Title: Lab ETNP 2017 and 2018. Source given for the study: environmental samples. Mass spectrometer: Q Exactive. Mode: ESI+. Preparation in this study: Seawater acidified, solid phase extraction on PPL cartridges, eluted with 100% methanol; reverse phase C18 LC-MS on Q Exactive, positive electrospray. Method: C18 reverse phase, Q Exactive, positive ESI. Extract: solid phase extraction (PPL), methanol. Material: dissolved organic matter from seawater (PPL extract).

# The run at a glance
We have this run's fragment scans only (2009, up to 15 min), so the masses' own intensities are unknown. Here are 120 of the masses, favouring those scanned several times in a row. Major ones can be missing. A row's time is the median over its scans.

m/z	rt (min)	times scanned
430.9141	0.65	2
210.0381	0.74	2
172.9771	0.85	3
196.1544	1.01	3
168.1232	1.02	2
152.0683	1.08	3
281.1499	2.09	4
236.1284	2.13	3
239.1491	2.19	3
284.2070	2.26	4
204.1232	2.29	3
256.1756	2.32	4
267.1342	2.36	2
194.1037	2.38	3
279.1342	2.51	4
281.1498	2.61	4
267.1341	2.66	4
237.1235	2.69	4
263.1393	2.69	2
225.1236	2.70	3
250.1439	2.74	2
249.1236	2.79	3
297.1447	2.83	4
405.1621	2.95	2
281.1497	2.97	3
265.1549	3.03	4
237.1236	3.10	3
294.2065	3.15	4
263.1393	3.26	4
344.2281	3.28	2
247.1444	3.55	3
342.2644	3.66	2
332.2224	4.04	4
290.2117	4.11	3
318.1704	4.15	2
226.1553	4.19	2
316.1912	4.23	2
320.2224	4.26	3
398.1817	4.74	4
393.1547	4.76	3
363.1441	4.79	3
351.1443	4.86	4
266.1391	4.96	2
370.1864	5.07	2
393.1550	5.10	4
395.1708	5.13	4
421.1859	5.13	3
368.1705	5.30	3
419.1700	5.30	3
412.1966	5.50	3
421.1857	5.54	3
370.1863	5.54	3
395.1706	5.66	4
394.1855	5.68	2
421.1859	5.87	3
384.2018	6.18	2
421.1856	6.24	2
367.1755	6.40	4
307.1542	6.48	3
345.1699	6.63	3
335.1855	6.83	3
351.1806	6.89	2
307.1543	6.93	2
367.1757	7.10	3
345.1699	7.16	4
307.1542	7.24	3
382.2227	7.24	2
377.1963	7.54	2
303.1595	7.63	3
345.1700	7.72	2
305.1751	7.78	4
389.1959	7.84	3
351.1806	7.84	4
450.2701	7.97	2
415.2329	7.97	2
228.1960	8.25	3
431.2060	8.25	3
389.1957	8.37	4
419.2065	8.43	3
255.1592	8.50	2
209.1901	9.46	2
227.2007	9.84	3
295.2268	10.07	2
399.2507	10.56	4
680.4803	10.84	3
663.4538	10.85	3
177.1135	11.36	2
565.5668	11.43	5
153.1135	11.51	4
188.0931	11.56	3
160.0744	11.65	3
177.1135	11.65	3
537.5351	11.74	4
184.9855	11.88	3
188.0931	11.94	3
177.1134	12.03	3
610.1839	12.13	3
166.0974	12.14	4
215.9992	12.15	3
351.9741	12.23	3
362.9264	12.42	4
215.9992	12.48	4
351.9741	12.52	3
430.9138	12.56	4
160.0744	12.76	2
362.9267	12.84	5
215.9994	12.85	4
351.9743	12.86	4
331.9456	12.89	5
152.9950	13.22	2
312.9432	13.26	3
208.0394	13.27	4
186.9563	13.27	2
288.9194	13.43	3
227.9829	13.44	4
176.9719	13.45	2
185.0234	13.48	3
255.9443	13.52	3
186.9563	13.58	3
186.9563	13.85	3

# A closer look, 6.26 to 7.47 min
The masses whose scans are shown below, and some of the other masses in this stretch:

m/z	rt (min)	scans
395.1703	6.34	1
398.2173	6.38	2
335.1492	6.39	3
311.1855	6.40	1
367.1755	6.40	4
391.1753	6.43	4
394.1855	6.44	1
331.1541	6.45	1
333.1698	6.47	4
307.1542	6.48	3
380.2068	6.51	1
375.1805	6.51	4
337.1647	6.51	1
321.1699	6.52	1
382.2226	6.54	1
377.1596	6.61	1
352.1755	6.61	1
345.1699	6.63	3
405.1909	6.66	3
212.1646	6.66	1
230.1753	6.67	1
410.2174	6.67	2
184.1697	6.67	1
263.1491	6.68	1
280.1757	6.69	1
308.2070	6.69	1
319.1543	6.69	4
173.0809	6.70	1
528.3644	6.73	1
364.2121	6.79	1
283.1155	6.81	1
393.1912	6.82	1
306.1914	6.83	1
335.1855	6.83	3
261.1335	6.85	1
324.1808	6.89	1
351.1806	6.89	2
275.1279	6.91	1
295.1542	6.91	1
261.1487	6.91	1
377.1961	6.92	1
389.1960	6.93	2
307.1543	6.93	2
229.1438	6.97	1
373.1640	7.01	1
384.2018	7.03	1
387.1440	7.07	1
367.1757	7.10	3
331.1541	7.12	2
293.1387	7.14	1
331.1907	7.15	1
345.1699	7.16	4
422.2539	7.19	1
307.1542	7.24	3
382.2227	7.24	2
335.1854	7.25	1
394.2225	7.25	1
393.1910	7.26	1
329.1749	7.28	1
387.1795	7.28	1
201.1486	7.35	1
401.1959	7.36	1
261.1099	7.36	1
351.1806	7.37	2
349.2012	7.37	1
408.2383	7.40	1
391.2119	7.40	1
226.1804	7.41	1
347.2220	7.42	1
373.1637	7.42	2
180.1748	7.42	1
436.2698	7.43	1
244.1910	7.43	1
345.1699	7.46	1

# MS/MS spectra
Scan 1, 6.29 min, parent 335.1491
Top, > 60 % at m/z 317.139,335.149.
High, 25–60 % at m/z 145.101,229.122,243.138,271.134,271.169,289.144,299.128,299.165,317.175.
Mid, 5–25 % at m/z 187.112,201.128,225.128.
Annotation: Ion formula C18H23O6+; adduct and structure open.
Peak formulas, by exact mass:
m/z 145.101 C11H13+
m/z 187.112 C13H15O+
m/z 201.128 C14H17O+
m/z 225.128 C16H17O+
m/z 229.122 C15H17O2+
m/z 243.138 C16H19O2+ loss of C2H4O4
m/z 271.134 C17H19O3+ loss of CH2O2 + H2O
m/z 289.144 C17H21O4+ loss of CH2O2
m/z 299.128 C18H19O4+ loss of 2 H2O
m/z 317.139 C18H21O5+ loss of H2O
m/z 335.149 C18H23O6+ (precursor)

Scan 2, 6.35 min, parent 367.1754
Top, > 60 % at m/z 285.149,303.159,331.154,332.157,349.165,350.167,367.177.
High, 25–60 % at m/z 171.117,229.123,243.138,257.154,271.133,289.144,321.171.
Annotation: C19H27O7+; most likely C19H26O7 as [M+H]+. No structure assigned.
Peak formulas, by exact mass:
m/z 171.117 C13H15+
m/z 229.123 C15H17O2+
m/z 243.138 C16H19O2+
m/z 257.154 C17H21O2+
m/z 271.133 C17H19O3+
m/z 285.149 C18H21O3+
m/z 289.144 C17H21O4+ loss of C2H6O3
m/z 303.159 C18H23O4+ loss of CH2O2 + H2O
m/z 321.171 C18H25O5+ loss of CH2O2
m/z 331.154 C19H23O5+ loss of 2 H2O
m/z 349.165 C19H25O6+ loss of H2O
m/z 367.177 C19H27O7+ (precursor)

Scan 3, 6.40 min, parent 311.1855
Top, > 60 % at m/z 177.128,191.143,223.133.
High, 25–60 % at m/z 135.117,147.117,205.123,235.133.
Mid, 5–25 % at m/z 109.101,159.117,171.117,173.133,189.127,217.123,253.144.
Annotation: Ion formula C17H27O5+; adduct and structure open.
Peak formulas, by exact mass:
m/z 109.101 C8H13+
m/z 135.117 C10H15+
m/z 147.117 C11H15+
m/z 159.117 C12H15+
m/z 171.117 C13H15+
m/z 173.133 C13H17+
m/z 177.128 C12H17O+
m/z 189.127 C13H17O+
m/z 191.143 C13H19O+
m/z 205.123 C13H17O2+
m/z 217.123 C14H17O2+
m/z 223.133 C13H19O3+ loss of C4H8O2
m/z 235.133 C14H19O3+ loss of C3H8O2
m/z 253.144 C14H21O4+ loss of C3H6O

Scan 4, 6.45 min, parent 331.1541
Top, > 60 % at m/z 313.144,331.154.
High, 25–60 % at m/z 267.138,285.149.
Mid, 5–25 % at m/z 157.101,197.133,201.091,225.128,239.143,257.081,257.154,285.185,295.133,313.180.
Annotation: Comes out with scan 2, and together they fit one molecule, C19H26O7, as [M+H]+ there and [M+H-2H2O]+ here. That would make the ion C19H23O5+.
Peak formulas, by exact mass:
m/z 157.101 C12H13+
m/z 197.133 C15H17+
m/z 201.091 C13H13O2+
m/z 225.128 C16H17O+
m/z 239.143 C17H19O+ loss of C2H4O4
m/z 257.081 C15H13O4+ loss of C4H10O
m/z 257.154 C17H21O2+ loss of C2H2O3
m/z 267.138 C18H19O2+ loss of CH2O2 + H2O
m/z 285.149 C18H21O3+ loss of CH2O2
m/z 295.133 C19H19O3+ loss of 2 H2O
m/z 313.144 C19H21O4+ loss of H2O
m/z 331.154 C19H23O5+ (precursor)

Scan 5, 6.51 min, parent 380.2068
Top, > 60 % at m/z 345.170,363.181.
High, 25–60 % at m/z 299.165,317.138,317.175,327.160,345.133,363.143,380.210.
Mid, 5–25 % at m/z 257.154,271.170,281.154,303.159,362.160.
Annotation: Ion formula C20H30NO6+; adduct and structure open.
Peak formulas, by exact mass:
m/z 257.154 C17H21O2+
m/z 271.170 C18H23O2+
m/z 281.154 C19H21O2+
m/z 299.165 C19H23O3+
m/z 303.159 C18H23O4+ loss of C2H7NO2
m/z 317.138 C18H21O5+
m/z 317.175 C19H25O4+ loss of CH5NO2
m/z 327.160 C20H23O4+ loss of 2 H2O + NH3
m/z 345.170 C20H25O5+ loss of H2O + NH3
m/z 363.181 C20H27O6+ loss of NH3
m/z 380.210 C20H30NO6+ (precursor)

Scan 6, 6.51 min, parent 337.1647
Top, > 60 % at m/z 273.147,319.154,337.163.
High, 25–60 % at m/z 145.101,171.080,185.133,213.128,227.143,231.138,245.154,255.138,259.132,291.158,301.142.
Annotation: C18H25O6+; most likely C18H24O6 as [M+H]+. No structure assigned.
Peak formulas, by exact mass:
m/z 145.101 C11H13+
m/z 171.080 C12H11O+
m/z 185.133 C14H17+
m/z 213.128 C15H17O+
m/z 227.143 C16H19O+
m/z 231.138 C15H19O2+
m/z 245.154 C16H21O2+ loss of C2H4O4
m/z 255.138 C17H19O2+
m/z 319.154 C18H23O5+ loss of H2O
m/z 337.163 C18H25O6+ (precursor)

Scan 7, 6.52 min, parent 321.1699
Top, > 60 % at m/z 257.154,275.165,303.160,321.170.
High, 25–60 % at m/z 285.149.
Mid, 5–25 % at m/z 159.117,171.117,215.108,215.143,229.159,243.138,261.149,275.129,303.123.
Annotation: Ion formula C18H25O5+; adduct and structure open.
Peak formulas, by exact mass:
m/z 159.117 C12H15+
m/z 171.117 C13H15+
m/z 215.108 C14H15O2+
m/z 215.143 C15H19O+
m/z 229.159 C16H21O+ loss of C2H4O4
m/z 243.138 C16H19O2+ loss of C2H6O3
m/z 257.154 C17H21O2+ loss of CH2O2 + H2O
m/z 261.149 C16H21O3+ loss of C2H4O2
m/z 275.129 C16H19O4+ loss of C2H6O
m/z 275.165 C17H23O3+ loss of CH2O2
m/z 285.149 C18H21O3+ loss of 2 H2O
m/z 303.160 C18H23O4+ loss of H2O
m/z 321.170 C18H25O5+ (precursor)

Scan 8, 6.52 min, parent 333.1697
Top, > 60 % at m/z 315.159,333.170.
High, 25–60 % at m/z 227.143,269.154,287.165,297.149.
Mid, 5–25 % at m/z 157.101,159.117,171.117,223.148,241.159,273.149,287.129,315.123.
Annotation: Ion formula C19H25O5+; adduct and structure open.
Peak formulas, by exact mass:
m/z 157.101 C12H13+
m/z 159.117 C12H15+
m/z 171.117 C13H15+
m/z 223.148 C17H19+
m/z 227.143 C16H19O+
m/z 241.159 C17H21O+ loss of C2H4O4
m/z 269.154 C18H21O2+ loss of CH2O2 + H2O
m/z 273.149 C17H21O3+ loss of C2H4O2
m/z 287.129 C17H19O4+ loss of C2H6O
m/z 287.165 C18H23O3+ loss of CH2O2
m/z 297.149 C19H21O3+ loss of 2 H2O
m/z 315.159 C19H23O4+ loss of H2O
m/z 333.170 C19H25O5+ (precursor)

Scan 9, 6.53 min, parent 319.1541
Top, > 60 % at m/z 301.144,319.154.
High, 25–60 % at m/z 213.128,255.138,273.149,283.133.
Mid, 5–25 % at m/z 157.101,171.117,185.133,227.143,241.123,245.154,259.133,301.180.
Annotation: Ion formula C18H23O5+; adduct and structure open.
Peak formulas, by exact mass:
m/z 157.101 C12H13+
m/z 171.117 C13H15+
m/z 185.133 C14H17+
m/z 213.128 C15H17O+
m/z 227.143 C16H19O+ loss of C2H4O4
m/z 241.123 C16H17O2+ loss of C2H6O3
m/z 245.154 C16H21O2+ loss of C2H2O3
m/z 255.138 C17H19O2+ loss of CH2O2 + H2O
m/z 259.133 C16H19O3+ loss of C2H4O2
m/z 273.149 C17H21O3+ loss of CH2O2
m/z 283.133 C18H19O3+ loss of 2 H2O
m/z 301.144 C18H21O4+ loss of H2O
m/z 319.154 C18H23O5+ (precursor)

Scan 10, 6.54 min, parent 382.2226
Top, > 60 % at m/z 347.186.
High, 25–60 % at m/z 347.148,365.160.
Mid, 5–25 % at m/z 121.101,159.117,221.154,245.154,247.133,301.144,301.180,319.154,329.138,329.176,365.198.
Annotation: C20H32NO6+; most likely C20H28O6 as [M+NH4]+. No structure assigned.
Peak formulas, by exact mass:
m/z 121.101 C9H13+
m/z 159.117 C12H15+
m/z 221.154 C14H21O2+
m/z 245.154 C16H21O2+
m/z 247.133 C15H19O3+
m/z 301.144 C18H21O4+
m/z 301.180 C19H25O3+
m/z 319.154 C18H23O5+
m/z 329.176 C20H25O4+ loss of 2 H2O + NH3
m/z 347.186 C20H27O5+ loss of H2O + NH3

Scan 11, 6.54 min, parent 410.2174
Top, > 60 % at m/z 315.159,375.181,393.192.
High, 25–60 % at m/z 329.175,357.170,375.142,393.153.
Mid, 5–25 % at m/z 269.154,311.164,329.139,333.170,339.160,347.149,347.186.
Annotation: C21H32NO7+; most likely C21H28O7 as [M+NH4]+. No structure assigned.
Peak formulas, by exact mass:
m/z 269.154 C18H21O2+
m/z 311.164 C20H23O3+
m/z 315.159 C19H23O4+
m/z 329.139 C19H21O5+
m/z 329.175 C20H25O4+
m/z 333.170 C19H25O5+ loss of C2H7NO2
m/z 339.160 C21H23O4+
m/z 347.149 C19H23O6+
m/z 347.186 C20H27O5+ loss of CH5NO2
m/z 357.170 C21H25O5+ loss of 2 H2O + NH3
m/z 375.181 C21H27O6+ loss of H2O + NH3
m/z 393.192 C21H29O7+ loss of NH3

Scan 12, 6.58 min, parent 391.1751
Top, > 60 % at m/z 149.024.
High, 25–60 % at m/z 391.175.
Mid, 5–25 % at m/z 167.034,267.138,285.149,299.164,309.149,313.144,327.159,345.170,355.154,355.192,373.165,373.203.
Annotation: C21H27O7+; most likely C21H26O7 as [M+H]+. No structure assigned.
Peak formulas, by exact mass:
m/z 149.024 C8H5O3+
m/z 167.034 C8H7O4+
m/z 267.138 C18H19O2+
m/z 285.149 C18H21O3+
m/z 299.164 C19H23O3+ loss of C2H4O4
m/z 309.149 C20H21O3+
m/z 313.144 C19H21O4+ loss of C2H6O3
m/z 327.159 C20H23O4+ loss of CH2O2 + H2O
m/z 345.170 C20H25O5+ loss of CH2O2
m/z 355.154 C21H23O5+ loss of 2 H2O
m/z 373.165 C21H25O6+ loss of H2O
m/z 391.175 C21H27O7+ (precursor)

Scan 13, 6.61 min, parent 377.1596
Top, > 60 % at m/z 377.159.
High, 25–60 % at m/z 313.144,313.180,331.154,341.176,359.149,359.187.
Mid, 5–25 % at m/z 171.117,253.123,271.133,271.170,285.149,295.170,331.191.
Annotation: Ion formula C20H25O7+; adduct and structure open.
Peak formulas, by exact mass:
m/z 171.117 C13H15+
m/z 253.123 C17H17O2+
m/z 271.133 C17H19O3+
m/z 271.170 C18H23O2+
m/z 285.149 C18H21O3+ loss of C2H4O4
m/z 313.144 C19H21O4+ loss of CH2O2 + H2O
m/z 331.154 C19H23O5+ loss of CH2O2
m/z 359.149 C20H23O6+ loss of H2O
m/z 377.159 C20H25O7+ (precursor)

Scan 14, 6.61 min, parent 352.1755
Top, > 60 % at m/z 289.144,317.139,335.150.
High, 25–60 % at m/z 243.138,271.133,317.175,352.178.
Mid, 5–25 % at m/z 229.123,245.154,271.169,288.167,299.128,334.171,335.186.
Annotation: C18H26NO6+; most likely C18H22O6 as [M+NH4]+. No structure assigned.
Peak formulas, by exact mass:
m/z 229.123 C15H17O2+
m/z 243.138 C16H19O2+
m/z 245.154 C16H21O2+
m/z 271.133 C17H19O3+
m/z 289.144 C17H21O4+ loss of CH5NO2
m/z 299.128 C18H19O4+ loss of 2 H2O + NH3
m/z 317.139 C18H21O5+ loss of H2O + NH3
m/z 335.150 C18H23O6+ loss of NH3
m/z 352.178 C18H26NO6+ (precursor)

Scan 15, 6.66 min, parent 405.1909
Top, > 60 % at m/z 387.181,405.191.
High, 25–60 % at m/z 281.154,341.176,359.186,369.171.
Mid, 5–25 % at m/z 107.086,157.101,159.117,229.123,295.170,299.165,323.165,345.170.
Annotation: C22H29O7+; most likely C22H28O7 as [M+H]+. No structure assigned.
Peak formulas, by exact mass:
m/z 107.086 C8H11+
m/z 157.101 C12H13+
m/z 159.117 C12H15+
m/z 229.123 C15H17O2+
m/z 281.154 C19H21O2+
m/z 295.170 C20H23O2+
m/z 299.165 C19H23O3+
m/z 323.165 C21H23O3+
m/z 341.176 C21H25O4+ loss of CH2O2 + H2O
m/z 345.170 C20H25O5+ loss of C2H4O2
m/z 359.186 C21H27O5+ loss of CH2O2
m/z 369.171 C22H25O5+ loss of 2 H2O
m/z 387.181 C22H27O6+ loss of H2O
m/z 405.191 C22H29O7+ (precursor)

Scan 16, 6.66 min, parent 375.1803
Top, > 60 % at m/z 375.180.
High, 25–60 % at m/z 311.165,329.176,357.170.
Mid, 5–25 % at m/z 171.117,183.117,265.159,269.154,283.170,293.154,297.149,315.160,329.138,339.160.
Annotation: Ion formula C21H27O6+; adduct and structure open.
Peak formulas, by exact mass:
m/z 171.117 C13H15+
m/z 183.117 C14H15+
m/z 265.159 C19H21O+
m/z 269.154 C18H21O2+
m/z 283.170 C19H23O2+ loss of C2H4O4
m/z 293.154 C20H21O2+
m/z 297.149 C19H21O3+ loss of C2H6O3
m/z 311.165 C20H23O3+ loss of CH2O2 + H2O
m/z 315.160 C19H23O4+ loss of C2H4O2
m/z 329.138 C19H21O5+ loss of C2H6O
m/z 329.176 C20H25O4+ loss of CH2O2
m/z 339.160 C21H23O4+ loss of 2 H2O
m/z 357.170 C21H25O5+ loss of H2O
m/z 375.180 C21H27O6+ (precursor)

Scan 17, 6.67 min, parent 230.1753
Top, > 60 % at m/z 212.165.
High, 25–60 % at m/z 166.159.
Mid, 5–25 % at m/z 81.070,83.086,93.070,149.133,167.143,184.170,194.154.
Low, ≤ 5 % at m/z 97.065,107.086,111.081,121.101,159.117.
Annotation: C12H24NO3+; most likely C12H23NO3 as [M+H]+. No structure assigned. Likely class: Fatty Acyls.
Chance of each structure for C12H23NO3 [M+H]+:
12-amino-12-oxododecanoic acid, NC(=O)CCCCCCCCCCC(=O)O (in silico) (21%)
other (79%)
Peak formulas, by exact mass:
m/z 81.070 C6H9+
m/z 83.086 C6H11+
m/z 93.070 C7H9+
m/z 107.086 C8H11+
m/z 149.133 C11H17+
m/z 166.159 C11H20N+ loss of CH2O2 + H2O
m/z 167.143 C11H19O+ loss of CH5NO2
m/z 184.170 C11H22NO+ loss of CH2O2
m/z 194.154 C12H20NO+ loss of 2 H2O
m/z 212.165 C12H22NO2+ loss of H2O

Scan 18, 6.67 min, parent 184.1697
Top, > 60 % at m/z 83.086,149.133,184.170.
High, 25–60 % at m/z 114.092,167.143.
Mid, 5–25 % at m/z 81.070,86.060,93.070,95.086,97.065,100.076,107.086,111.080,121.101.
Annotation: Ion formula C11H22NO+; adduct and structure open.
Chance of each structure for C11H23NO2 [M+H-H2O]+:
3-hydroxyundecanamide, CCCCCCCCC(O)CC(N)=O (5%)
other (95%)
Peak formulas, by exact mass:
m/z 81.070 C6H9+
m/z 83.086 C6H11+
m/z 86.060 C4H8NO+ loss of C7H14
m/z 93.070 C7H9+
m/z 95.086 C7H11+ loss of C4H11NO
m/z 97.065 C6H9O+ loss of C5H13N
m/z 100.076 C5H10NO+ loss of C6H12
m/z 107.086 C8H11+
m/z 111.080 C7H11O+ loss of C4H11N
m/z 114.092 C6H12NO+ loss of C5H10
m/z 121.101 C9H13+
m/z 149.133 C11H17+ loss of H2O + NH3
m/z 167.143 C11H19O+ loss of NH3
m/z 184.170 C11H22NO+ (precursor)

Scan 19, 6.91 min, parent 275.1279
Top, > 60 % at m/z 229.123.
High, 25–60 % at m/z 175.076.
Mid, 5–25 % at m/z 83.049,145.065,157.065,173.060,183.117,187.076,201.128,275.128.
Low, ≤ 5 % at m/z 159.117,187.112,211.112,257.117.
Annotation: Ion formula C16H19O4+; adduct and structure open.
Peak formulas, by exact mass:
m/z 83.049 C5H7O+
m/z 145.065 C10H9O+
m/z 157.065 C11H9O+
m/z 173.060 C11H9O2+
m/z 175.076 C11H11O2+
m/z 183.117 C14H15+ loss of C2H4O4
m/z 187.076 C12H11O2+ loss of C4H8O2
m/z 187.112 C13H15O+ loss of C3H4O3
m/z 201.128 C14H17O+ loss of C2H2O3
m/z 211.112 C15H15O+ loss of CH2O2 + H2O
m/z 229.123 C15H17O2+ loss of CH2O2
m/z 275.128 C16H19O4+ (precursor)

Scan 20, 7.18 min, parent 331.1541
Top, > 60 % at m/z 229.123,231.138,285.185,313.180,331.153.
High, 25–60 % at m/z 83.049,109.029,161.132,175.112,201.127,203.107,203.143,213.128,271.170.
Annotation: Ion formula C19H23O5+; adduct and structure open.
Peak formulas, by exact mass:
m/z 83.049 C5H7O+
m/z 109.029 C6H5O2+
m/z 161.132 C12H17+
m/z 175.112 C12H15O+
m/z 201.127 C14H17O+
m/z 203.107 C13H15O2+
m/z 203.143 C14H19O+
m/z 213.128 C15H17O+
m/z 229.123 C15H17O2+
m/z 231.138 C15H19O2+
m/z 331.153 C19H23O5+ (precursor)

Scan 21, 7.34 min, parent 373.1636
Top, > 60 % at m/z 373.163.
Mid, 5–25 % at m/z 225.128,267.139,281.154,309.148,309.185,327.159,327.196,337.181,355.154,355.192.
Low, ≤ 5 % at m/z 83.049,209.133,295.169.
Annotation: Tentative composition C19H26NaO6+.
Peak formulas, by exact mass:
m/z 83.049 C5H7O+
m/z 209.133 C16H17+
m/z 225.128 C16H17O+
m/z 267.139 C18H19O2+
m/z 281.154 C19H21O2+
m/z 373.163 C19H26NaO6+ (precursor)

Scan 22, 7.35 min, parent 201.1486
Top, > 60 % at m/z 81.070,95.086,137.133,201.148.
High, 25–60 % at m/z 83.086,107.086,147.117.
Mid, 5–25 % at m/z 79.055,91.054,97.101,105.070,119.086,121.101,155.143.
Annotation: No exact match. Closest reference: Brassylic acid, O=C(O)CCCCCCCCCCCC(=O)O ([M+H-H2O]+ 227.1642), shifted by -26.0157 (-C2H2). Ion formula C11H21O3+. The scaffold is a hypothesis.
Peak formulas, by exact mass:
m/z 79.055 C6H7+
m/z 81.070 C6H9+
m/z 83.086 C6H11+
m/z 91.054 C7H7+
m/z 95.086 C7H11+
m/z 97.101 C7H13+
m/z 105.070 C8H9+
m/z 107.086 C8H11+
m/z 119.086 C9H11+
m/z 121.101 C9H13+
m/z 137.133 C10H17+ loss of CH2O2 + H2O
m/z 147.117 C11H15+ loss of 3 H2O
m/z 155.143 C10H19O+ loss of CH2O2
m/z 201.148 C11H21O3+ (precursor)

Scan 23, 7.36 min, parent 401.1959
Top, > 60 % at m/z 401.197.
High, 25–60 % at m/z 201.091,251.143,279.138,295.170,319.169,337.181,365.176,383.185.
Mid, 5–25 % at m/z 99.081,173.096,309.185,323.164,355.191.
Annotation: Tentative composition C23H29O6+.
Peak formulas, by exact mass:
m/z 99.081 C6H11O+
m/z 173.096 C12H13O+
m/z 201.091 C13H13O2+
m/z 251.143 C18H19O+
m/z 279.138 C19H19O2+
m/z 295.170 C20H23O2+
m/z 309.185 C21H25O2+ loss of C2H4O4
m/z 319.169 C22H23O2+
m/z 323.164 C21H23O3+ loss of C2H6O3
m/z 337.181 C22H25O3+ loss of CH2O2 + H2O
m/z 355.191 C22H27O4+ loss of CH2O2
m/z 383.185 C23H27O5+ loss of H2O
m/z 401.197 C23H29O6+ (precursor)

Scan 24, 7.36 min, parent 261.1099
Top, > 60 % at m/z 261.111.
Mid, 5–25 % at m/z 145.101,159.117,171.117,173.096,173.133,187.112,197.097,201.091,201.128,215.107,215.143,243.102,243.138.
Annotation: C13H18NaO4+; most likely C13H18O4 as [M+Na]+. No structure assigned. This scan alone may not settle the call.
Peak formulas, by exact mass:
m/z 145.101 C11H13+
m/z 159.117 C12H15+
m/z 173.096 C12H13O+
m/z 187.112 C13H15O+
m/z 201.091 C13H13O2+
m/z 261.111 C13H18NaO4+ (precursor)

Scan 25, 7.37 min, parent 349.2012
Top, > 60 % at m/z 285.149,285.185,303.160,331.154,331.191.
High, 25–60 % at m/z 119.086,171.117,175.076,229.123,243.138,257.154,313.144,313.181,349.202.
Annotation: C20H29O5+; most likely C20H28O5 as [M+H]+. No structure assigned.
Peak formulas, by exact mass:
m/z 119.086 C9H11+
m/z 171.117 C13H15+
m/z 175.076 C11H11O2+
m/z 229.123 C15H17O2+
m/z 243.138 C16H19O2+
m/z 257.154 C17H21O2+ loss of C3H8O3
m/z 285.149 C18H21O3+
m/z 285.185 C19H25O2+ loss of CH2O2 + H2O
m/z 303.160 C18H23O4+ loss of C2H6O
m/z 313.181 C20H25O3+ loss of 2 H2O
m/z 331.191 C20H27O4+ loss of H2O
m/z 349.202 C20H29O5+ (precursor)

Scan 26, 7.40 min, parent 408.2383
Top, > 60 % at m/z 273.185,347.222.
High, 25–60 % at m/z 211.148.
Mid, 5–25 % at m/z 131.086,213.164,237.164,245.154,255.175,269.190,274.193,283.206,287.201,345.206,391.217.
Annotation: C22H34NO6+; most likely C22H30O6 as [M+NH4]+. No structure assigned.
Peak formulas, by exact mass:
m/z 131.086 C10H11+
m/z 211.148 C16H19+
m/z 213.164 C16H21+
m/z 245.154 C16H21O2+
m/z 255.175 C18H23O+
m/z 269.190 C19H25O+
m/z 273.185 C18H25O2+
m/z 283.206 C20H27O+
m/z 287.201 C19H27O2+
m/z 345.206 C21H29O4+ loss of CH5NO2
m/z 347.222 C21H31O4+ loss of CH3NO2

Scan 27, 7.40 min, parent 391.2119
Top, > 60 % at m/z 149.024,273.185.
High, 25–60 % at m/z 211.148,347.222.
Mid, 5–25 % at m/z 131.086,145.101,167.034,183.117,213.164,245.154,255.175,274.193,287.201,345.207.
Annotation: Comes out with scan 26, and together they fit one molecule, C22H30O6, as [M+NH4]+ there and [M+H]+ here. So this ion is probably C22H31O6+.
Peak formulas, by exact mass:
m/z 131.086 C10H11+
m/z 145.101 C11H13+
m/z 149.024 C8H5O3+
m/z 167.034 C8H7O4+
m/z 183.117 C14H15+
m/z 211.148 C16H19+
m/z 213.164 C16H21+
m/z 245.154 C16H21O2+
m/z 255.175 C18H23O+
m/z 273.185 C18H25O2+
m/z 287.201 C19H27O2+
m/z 345.207 C21H29O4+ loss of CH2O2
m/z 347.222 C21H31O4+ loss of CO2

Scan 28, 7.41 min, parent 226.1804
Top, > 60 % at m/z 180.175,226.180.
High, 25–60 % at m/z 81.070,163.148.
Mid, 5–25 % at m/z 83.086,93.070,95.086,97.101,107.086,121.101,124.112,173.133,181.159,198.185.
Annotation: Level 3: related to the [M+H-H2O]+ ion of Brassylic acid, O=C(O)CCCCCCCCCCCC(=O)O, with +HN -O (-0.9840 Da). Ion formula C13H24NO2+. Likely change: O replaced by NH (such as acid to amide). The formula is firmer than the structure.
Peak formulas, by exact mass:
m/z 81.070 C6H9+
m/z 83.086 C6H11+
m/z 93.070 C7H9+
m/z 95.086 C7H11+
m/z 97.101 C7H13+
m/z 107.086 C8H11+
m/z 121.101 C9H13+
m/z 124.112 C8H14N+
m/z 163.148 C12H19+ loss of CH5NO2
m/z 173.133 C13H17+ loss of 2 H2O + NH3
m/z 180.175 C12H22N+ loss of CH2O2
m/z 181.159 C12H21O+ loss of CH3NO
m/z 226.180 C13H24NO2+ (precursor)

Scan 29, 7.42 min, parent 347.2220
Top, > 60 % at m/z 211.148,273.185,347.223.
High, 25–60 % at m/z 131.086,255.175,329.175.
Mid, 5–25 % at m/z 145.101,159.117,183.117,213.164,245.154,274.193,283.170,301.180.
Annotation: Ion formula C21H31O4+; adduct and structure open.
Peak formulas, by exact mass:
m/z 131.086 C10H11+
m/z 145.101 C11H13+
m/z 159.117 C12H15+
m/z 183.117 C14H15+
m/z 211.148 C16H19+
m/z 213.164 C16H21+
m/z 245.154 C16H21O2+
m/z 255.175 C18H23O+ loss of C3H8O3
m/z 273.185 C18H25O2+ loss of C3H6O2
m/z 274.193 C18H26O2+•
m/z 283.170 C19H23O2+
m/z 301.180 C19H25O3+ loss of C2H6O
m/z 347.223 C21H31O4+ (precursor)

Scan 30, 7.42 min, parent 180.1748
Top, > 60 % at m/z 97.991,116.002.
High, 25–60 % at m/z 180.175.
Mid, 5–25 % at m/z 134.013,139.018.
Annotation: Ion formula C12H22N+; adduct and structure open. This scan alone may not settle the call. Much of the strong signal is not assigned to this ion.

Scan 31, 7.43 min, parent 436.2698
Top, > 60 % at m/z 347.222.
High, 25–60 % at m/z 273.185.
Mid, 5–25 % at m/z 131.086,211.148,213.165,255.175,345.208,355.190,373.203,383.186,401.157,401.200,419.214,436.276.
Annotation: Tentative composition C24H38NO6+.
Peak formulas, by exact mass:
m/z 131.086 C10H11+
m/z 211.148 C16H19+
m/z 213.165 C16H21+
m/z 255.175 C18H23O+
m/z 273.185 C18H25O2+
m/z 347.222 C21H31O4+ loss of C3H7NO2
m/z 355.190 C22H27O4+

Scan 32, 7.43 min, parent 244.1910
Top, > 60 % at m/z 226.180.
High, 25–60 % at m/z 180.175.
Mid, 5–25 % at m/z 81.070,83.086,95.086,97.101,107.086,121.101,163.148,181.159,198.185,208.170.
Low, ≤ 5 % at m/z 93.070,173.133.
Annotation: C13H26NO3+; most likely C13H25NO3 as [M+H]+. No structure assigned. Likely class: Fatty Acyls.
Chance of each structure for C13H25NO3 [M+H]+:
13-amino-13-oxotridecanoic acid, NC(=O)CCCCCCCCCCCC(=O)O (in silico) (21%)
other (79%)
Peak formulas, by exact mass:
m/z 81.070 C6H9+
m/z 83.086 C6H11+
m/z 95.086 C7H11+
m/z 97.101 C7H13+
m/z 107.086 C8H11+
m/z 121.101 C9H13+
m/z 163.148 C12H19+
m/z 173.133 C13H17+
m/z 180.175 C12H22N+ loss of CH2O2 + H2O
m/z 181.159 C12H21O+ loss of CH5NO2
m/z 198.185 C12H24NO+ loss of CH2O2
m/z 208.170 C13H22NO+ loss of 2 H2O
m/z 226.180 C13H24NO2+ loss of H2O

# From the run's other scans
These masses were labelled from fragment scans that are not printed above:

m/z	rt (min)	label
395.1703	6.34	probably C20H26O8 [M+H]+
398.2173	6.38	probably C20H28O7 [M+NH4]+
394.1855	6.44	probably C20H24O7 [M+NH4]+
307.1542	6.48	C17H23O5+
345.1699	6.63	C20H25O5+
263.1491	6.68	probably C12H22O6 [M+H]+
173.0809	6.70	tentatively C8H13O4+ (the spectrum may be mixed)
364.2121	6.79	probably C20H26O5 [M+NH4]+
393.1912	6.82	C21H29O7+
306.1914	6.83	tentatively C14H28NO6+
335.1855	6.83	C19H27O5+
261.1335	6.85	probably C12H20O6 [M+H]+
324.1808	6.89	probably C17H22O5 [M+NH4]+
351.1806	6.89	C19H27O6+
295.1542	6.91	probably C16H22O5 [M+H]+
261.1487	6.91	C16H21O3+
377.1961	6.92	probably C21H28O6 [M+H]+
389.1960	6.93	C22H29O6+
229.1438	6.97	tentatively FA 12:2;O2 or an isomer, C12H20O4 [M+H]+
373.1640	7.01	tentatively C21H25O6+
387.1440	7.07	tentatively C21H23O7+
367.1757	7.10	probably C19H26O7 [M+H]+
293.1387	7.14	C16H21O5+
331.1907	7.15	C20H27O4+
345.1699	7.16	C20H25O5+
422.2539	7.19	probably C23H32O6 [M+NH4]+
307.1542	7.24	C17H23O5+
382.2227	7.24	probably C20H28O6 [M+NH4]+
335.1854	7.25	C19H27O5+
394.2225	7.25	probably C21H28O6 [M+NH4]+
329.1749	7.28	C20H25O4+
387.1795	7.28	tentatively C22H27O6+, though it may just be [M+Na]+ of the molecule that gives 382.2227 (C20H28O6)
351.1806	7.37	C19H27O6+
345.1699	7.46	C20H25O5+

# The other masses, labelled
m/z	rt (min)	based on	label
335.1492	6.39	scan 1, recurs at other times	C18H23O6+ (perhaps background, or a peak's tail)
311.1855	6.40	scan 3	C17H27O5+
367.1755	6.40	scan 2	probably C19H26O7 [M+H]+
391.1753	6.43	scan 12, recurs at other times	probably C21H26O7 [M+H]+ (perhaps background, or a peak's tail)
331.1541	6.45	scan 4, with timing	probably [M+H-2H2O]+ of the molecule that gives 367.1755 (C19H26O7)
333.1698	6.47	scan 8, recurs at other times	C19H25O5+ (perhaps background, or a peak's tail)
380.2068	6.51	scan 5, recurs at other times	C20H30NO6+ (perhaps background, or a peak's tail)
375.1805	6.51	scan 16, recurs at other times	C21H27O6+ (perhaps background, or a peak's tail)
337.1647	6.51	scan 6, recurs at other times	probably C18H24O6 [M+H]+ (perhaps background, or a peak's tail)
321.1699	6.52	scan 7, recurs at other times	C18H25O5+ (perhaps background, or a peak's tail)
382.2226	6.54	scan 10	probably C20H28O6 [M+NH4]+
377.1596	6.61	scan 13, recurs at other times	C20H25O7+ (perhaps background, or a peak's tail)
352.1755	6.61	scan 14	probably C18H22O6 [M+NH4]+
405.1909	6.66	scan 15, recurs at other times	probably C22H28O7 [M+H]+ (perhaps background, or a peak's tail)
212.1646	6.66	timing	probably [M+H-H2O]+ of the molecule that gives 230.1753 (C12H23NO3)
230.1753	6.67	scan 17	probably C12H23NO3 [M+H]+
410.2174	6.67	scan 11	probably C21H28O7 [M+NH4]+
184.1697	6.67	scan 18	C11H22NO+
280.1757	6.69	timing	probably [M+NH4]+ of the molecule that gives 263.1491 (C12H22O6)
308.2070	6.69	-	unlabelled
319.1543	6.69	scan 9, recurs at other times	C18H23O5+ (perhaps background, or a peak's tail)
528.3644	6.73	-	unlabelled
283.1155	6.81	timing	probably [M+Na]+ of the molecule that gives 261.1335 (C12H20O6)
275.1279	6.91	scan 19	C16H19O4+
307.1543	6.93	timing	probably [M+H]+ of the molecule that gives 324.1808 (C17H22O5)
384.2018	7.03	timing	probably [M+NH4]+ of the molecule that gives 367.1757 (C19H26O7)
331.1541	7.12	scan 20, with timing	probably [M+H-2H2O]+ of the molecule that gives 367.1757 (C19H26O7)
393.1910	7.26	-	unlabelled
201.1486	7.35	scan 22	C11H21O3+
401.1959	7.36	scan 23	tentatively C23H29O6+
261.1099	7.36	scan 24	probably C13H18O4 [M+Na]+
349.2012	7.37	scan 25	probably C20H28O5 [M+H]+
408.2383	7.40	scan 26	probably C22H30O6 [M+NH4]+
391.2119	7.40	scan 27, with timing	probably [M+H]+ of the molecule that gives 408.2383 (C22H30O6)
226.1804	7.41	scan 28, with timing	probably [M+H-H2O]+ of the molecule that gives 244.1910 (C13H25NO3)
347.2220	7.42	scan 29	C21H31O4+
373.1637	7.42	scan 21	tentatively C19H26NaO6+
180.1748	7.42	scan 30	probably C12H22N+ (the spectrum may be mixed)
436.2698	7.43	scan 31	tentatively C24H38NO6+
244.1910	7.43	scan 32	probably C13H25NO3 [M+H]+

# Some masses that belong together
- At 6.40 min, 2 masses probably come from one molecule, C19H26O7: 367.1755 [M+H]+ and 331.1541 [M+H-2H2O]+.
- At 6.67 min, 2 masses probably come from one molecule, C12H23NO3: 230.1753 [M+H]+ and 212.1646 [M+H-H2O]+.
- At 6.68 min, 2 masses probably come from one molecule, C12H22O6: 263.1491 [M+H]+ and 280.1757 [M+NH4]+.
- At 6.85 min, 2 masses probably come from one molecule, C12H20O6: 261.1335 [M+H]+ and 283.1155 [M+Na]+.
- At 6.89 min, 2 masses probably come from one molecule, C17H22O5: 324.1808 [M+NH4]+ and 307.1543 [M+H]+.
- At 7.10 min, 3 masses probably come from one molecule, C19H26O7: 367.1757 [M+H]+, 384.2018 [M+NH4]+ and 331.1541 [M+H-2H2O]+.
- At 7.40 min, 2 masses probably come from one molecule, C22H30O6: 408.2383 [M+NH4]+ and 391.2119 [M+H]+.
- At 7.43 min, 2 masses probably come from one molecule, C13H25NO3: 244.1910 [M+H]+ and 226.1804 [M+H-H2O]+.